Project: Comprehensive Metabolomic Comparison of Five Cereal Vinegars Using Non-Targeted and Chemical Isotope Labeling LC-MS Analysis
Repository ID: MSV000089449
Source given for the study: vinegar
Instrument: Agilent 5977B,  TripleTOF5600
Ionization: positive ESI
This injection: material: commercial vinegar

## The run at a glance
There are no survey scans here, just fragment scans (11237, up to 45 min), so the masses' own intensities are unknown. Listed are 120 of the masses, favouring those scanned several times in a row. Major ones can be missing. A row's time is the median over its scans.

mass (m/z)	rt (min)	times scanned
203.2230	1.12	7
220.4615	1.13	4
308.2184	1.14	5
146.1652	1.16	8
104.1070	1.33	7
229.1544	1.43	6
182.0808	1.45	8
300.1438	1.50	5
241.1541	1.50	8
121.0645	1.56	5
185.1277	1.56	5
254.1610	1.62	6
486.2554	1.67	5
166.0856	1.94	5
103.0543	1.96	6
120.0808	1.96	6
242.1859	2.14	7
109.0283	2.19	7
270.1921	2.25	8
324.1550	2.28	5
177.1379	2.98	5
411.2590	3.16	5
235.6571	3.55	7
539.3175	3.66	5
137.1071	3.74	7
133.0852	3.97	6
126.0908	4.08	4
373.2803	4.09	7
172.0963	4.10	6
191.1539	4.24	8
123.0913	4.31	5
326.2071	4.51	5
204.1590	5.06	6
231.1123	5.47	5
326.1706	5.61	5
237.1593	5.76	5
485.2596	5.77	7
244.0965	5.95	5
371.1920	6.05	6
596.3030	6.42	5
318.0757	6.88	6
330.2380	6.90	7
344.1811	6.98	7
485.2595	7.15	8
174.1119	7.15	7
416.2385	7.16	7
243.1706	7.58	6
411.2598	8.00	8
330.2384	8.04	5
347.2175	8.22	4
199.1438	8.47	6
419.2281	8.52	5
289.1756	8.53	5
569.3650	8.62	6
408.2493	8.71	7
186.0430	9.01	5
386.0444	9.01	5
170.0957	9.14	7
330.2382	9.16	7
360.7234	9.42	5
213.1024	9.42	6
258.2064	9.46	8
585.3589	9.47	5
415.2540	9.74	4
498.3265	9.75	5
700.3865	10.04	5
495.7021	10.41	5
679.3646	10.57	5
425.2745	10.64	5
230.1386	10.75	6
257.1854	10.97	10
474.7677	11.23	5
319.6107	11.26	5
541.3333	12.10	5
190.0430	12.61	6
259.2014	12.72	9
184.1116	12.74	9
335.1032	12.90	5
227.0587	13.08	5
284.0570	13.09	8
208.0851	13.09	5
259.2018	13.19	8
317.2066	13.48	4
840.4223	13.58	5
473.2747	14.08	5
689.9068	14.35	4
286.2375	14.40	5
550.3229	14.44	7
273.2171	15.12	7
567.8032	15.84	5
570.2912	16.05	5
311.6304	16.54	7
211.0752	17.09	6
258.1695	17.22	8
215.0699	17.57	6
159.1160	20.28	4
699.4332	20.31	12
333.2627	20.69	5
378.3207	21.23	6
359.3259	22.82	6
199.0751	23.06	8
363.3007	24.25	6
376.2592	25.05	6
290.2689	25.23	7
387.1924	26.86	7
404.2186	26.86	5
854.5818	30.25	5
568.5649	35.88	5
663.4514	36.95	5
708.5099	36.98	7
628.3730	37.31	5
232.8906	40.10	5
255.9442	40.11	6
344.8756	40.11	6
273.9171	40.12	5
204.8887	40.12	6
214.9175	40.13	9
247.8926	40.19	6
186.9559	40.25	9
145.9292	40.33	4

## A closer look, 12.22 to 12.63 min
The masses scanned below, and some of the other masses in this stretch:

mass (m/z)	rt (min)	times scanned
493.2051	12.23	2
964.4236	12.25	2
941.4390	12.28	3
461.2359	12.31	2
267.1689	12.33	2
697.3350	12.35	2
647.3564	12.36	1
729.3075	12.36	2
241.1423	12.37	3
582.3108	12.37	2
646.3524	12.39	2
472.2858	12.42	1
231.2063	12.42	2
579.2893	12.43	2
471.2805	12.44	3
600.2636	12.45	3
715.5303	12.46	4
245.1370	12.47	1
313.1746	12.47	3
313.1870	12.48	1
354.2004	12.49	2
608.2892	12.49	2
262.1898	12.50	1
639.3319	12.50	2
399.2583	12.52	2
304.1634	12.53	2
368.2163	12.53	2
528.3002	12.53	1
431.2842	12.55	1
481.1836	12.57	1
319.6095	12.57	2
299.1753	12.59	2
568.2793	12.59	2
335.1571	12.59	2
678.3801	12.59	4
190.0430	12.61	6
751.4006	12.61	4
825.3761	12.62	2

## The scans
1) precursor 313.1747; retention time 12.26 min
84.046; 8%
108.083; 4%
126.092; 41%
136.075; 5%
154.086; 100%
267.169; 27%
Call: C15H25N2O5+; most likely C15H24N2O5 as [M+H]+. No structure assigned. Estimated probability 0.97. Class: Carboxylic acids and derivatives.
Assigned peaks: 267.169 C14H23N2O3+ (loss of CH2O2); 154.086 C8H12NO2+; 126.092 C7H12NO+

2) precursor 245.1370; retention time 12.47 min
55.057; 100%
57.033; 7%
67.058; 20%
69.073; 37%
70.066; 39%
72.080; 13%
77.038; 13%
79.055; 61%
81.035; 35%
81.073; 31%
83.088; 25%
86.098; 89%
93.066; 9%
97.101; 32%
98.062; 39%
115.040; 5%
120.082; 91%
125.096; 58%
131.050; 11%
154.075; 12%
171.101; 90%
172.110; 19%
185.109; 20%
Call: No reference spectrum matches. No formula scored well. Losses from the precursor: C3H9NO2 to 154.075. Small ions: 120.082 C8H10N+, 115.040 C5H7O3+, 97.101 C7H13+, 79.055 C6H7+, 77.038 C6H5+, 72.080 C4H10N+, 57.033 C3H5O+.

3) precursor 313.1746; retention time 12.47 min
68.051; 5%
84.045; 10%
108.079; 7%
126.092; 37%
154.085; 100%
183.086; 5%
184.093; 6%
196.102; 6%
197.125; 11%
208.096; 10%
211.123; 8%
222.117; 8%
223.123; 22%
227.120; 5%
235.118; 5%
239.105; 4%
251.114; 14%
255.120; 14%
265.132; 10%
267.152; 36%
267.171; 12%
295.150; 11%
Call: The ion is C15H25N2O5+. A better scan would help confirm this.

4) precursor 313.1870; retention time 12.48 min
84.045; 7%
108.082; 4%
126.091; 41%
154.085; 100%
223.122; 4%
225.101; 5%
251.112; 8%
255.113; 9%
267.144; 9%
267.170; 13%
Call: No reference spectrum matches. Tentative formulas, best first: C14H25N4O4+, score 0.13. Small ions: 84.045 C4H6NO+.

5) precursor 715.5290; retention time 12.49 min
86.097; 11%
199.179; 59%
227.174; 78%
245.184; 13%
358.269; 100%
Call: The ion is C36H71N6O8+. Estimated probability 0.97.
Assigned peaks: 86.097 C5H12N+

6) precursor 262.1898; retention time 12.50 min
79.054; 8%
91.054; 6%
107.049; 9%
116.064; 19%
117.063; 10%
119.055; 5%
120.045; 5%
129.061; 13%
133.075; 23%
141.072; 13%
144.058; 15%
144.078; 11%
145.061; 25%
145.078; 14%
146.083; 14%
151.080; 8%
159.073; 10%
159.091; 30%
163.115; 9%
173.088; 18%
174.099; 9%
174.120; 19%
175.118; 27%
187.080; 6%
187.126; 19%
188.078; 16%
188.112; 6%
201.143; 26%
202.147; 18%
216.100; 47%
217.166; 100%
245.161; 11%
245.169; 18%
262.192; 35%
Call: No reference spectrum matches. No formula scored well. Small ions: 91.054 C7H7+, 79.054 C6H7+.

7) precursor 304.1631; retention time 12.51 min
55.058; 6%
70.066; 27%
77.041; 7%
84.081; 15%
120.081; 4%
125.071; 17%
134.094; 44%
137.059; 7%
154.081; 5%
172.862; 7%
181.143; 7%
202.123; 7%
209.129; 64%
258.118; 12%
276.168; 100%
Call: C16H22N3O3+; most likely C16H21N3O3 as [M+H]+. No structure assigned. Estimated probability 0.90. Class: Carboxylic acids and derivatives.
Assigned peaks: 209.129 C11H17N2O2+ (loss of C5H5NO); 202.123 C13H16NO+; 137.059 C8H9O2+; 125.071 C6H9N2O+; 120.081 C8H10N+; 84.081 C5H10N+; 70.066 C4H8N+

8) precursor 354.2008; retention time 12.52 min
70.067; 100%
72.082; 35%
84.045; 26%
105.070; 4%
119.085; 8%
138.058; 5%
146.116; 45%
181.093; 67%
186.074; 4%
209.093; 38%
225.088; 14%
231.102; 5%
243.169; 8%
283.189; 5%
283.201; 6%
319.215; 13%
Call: The ion is C17H28N3O5+. Another ion of the same compound would help confirm this.

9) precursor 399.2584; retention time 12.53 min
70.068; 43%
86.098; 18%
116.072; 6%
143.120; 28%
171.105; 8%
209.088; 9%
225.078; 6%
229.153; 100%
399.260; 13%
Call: Best ion formula, uncertain: C19H35N4O5+. A better scan would help confirm this.

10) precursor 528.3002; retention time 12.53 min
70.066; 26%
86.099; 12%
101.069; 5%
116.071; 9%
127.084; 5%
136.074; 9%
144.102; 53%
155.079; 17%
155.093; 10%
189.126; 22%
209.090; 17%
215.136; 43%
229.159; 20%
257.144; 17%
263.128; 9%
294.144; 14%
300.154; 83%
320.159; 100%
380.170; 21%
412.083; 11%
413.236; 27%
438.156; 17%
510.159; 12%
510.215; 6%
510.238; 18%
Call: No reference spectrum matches. No formula scored well. Small ions: 116.071 C5H10NO2+, 70.066 C4H8N+.

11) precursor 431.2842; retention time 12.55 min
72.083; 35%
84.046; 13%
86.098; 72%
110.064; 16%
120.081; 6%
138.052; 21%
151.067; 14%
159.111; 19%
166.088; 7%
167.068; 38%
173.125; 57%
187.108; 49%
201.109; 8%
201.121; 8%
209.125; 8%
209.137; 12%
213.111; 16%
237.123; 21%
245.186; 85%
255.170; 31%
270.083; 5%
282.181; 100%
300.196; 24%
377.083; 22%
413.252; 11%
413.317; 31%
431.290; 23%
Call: C20H39N4O6+; most likely C20H38N4O6 as [M+H]+. No structure assigned. A better scan would help confirm this. Estimated probability 0.77.
Assigned peaks: 431.290 precursor; 413.252 C20H35N3O6+•; 300.196 C19H26NO2+; 282.181 C14H24N3O3+; 255.170 C13H23N2O3+; 245.186 C12H25N2O3+; 237.123 C12H17N2O3+; 209.125 C6H17N4O4+; 187.108 C8H15N2O3+; 167.068 C4H11N2O5+; 120.081 C8H10N+
Structure candidates for C20H38N4O6 [M+H]+, most likely first: CC(C)CC(NC(=O)C(NC(=O)C(NC(=O)C(N)C(C)O)C(C)C)C(C)C)C(=O)O (in silico): 0.06; CCC(C)C(NC(=O)C(NC(=O)C(NC(=O)C(N)C(C)O)C(C)C)C(C)C)C(=O)O (in silico): 0.04; other: 0.90

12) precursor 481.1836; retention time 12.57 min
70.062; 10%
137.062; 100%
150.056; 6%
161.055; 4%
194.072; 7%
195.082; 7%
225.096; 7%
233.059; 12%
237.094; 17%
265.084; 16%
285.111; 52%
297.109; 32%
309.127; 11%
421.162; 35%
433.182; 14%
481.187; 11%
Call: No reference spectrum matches. No formula scored well. Losses from the precursor: CH4S to 433.182, C2H4O2 to 421.162.

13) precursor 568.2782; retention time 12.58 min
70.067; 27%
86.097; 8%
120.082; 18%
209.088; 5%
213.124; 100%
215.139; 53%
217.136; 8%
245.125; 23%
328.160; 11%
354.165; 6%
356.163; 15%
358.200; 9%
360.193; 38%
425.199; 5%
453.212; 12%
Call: C29H38N5O7+; most likely C29H37N5O7 as [M+H]+. No structure assigned. A better scan would help confirm this. Estimated probability 0.75.
Assigned peaks: 453.212 C24H29N4O5+; 360.193 C19H26N3O4+; 354.165 C16H24N3O6+; 328.160 C22H20N2O+•; 245.125 C9H17N4O4+; 215.139 C10H19N2O3+; 213.124 C10H17N2O3+; 209.088 C5H13N4O5+; 120.082 C8H10N+; 86.097 C5H12N+
Structure candidates for C29H37N5O7 [M+H]+, most likely first: O=C1CCC(C(=O)N2CCCC2C(=O)NC(Cc2ccccc2)C(=O)N2CCCC2C(=O)N2CCCC2C(=O)O)N1 (in silico): 0.13; other: 0.87

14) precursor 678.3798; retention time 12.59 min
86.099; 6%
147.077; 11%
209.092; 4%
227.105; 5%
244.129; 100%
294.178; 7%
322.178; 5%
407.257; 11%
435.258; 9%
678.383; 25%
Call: C32H52N7O9+; most likely C32H51N7O9 as [M+H]+. No structure assigned. Estimated probability 0.97. Class: Polypeptides.
Assigned peaks: 678.383 precursor; 294.178 C10H24N5O5+; 244.129 C10H18N3O4+; 227.105 C11H11N6+; 209.092 C10H13N2O3+; 147.077 C5H11N2O3+

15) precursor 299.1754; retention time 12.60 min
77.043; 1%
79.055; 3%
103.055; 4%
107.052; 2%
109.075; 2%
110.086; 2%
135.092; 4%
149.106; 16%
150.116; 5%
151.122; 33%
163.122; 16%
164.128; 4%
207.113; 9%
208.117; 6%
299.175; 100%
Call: Best ion formula, uncertain: C18H23N2O2+. Another ion of the same compound would help confirm this. Estimated probability 0.78.
Assigned peaks: 299.175 precursor; 207.113 C11H15N2O2+ (loss of C7H8); 151.122 C9H15N2+; 150.116 C9H14N2+•; 135.092 C8H11N2+; 109.075 C6H9N2+; 103.055 C8H7+; 79.055 C6H7+

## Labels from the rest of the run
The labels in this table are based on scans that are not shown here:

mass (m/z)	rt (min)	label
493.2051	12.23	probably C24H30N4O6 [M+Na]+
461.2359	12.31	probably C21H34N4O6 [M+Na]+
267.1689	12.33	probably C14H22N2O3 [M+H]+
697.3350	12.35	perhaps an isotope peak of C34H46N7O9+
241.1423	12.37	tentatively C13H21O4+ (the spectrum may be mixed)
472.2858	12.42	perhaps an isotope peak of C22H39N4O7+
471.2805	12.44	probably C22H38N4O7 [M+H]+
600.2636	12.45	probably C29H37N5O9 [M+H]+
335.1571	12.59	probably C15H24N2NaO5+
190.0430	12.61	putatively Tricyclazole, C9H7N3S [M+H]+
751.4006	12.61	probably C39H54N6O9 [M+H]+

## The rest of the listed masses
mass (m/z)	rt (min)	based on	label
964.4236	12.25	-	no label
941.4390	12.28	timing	probably [2M+H]+ of the molecule that gives 493.2051 (C24H30N4O6)
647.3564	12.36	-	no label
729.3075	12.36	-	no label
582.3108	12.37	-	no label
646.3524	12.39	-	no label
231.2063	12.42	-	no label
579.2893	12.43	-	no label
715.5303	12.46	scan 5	C36H71N6O8+
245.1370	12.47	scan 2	no label
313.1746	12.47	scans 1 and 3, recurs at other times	probably C15H24N2O5 [M+H]+ (perhaps background, or a peak's tail)
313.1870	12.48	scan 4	no label
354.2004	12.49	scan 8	probably C17H28N3O5+
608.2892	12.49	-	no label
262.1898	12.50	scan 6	no label
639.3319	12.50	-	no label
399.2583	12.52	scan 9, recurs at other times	tentatively C19H35N4O5+ (perhaps background, or a peak's tail)
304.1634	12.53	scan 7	probably C16H21N3O3 [M+H]+
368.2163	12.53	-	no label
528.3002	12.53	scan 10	no label
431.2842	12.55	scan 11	probably C20H38N4O6 [M+H]+
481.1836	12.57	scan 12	no label
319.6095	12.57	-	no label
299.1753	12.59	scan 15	tentatively C18H23N2O2+
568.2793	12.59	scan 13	probably C29H37N5O7 [M+H]+
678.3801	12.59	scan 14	probably C32H51N7O9 [M+H]+
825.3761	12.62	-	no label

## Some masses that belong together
- At 12.23 min, 2 masses probably come from one molecule, C24H30N4O6: 493.2051 [M+Na]+ and 941.4390 [2M+H]+.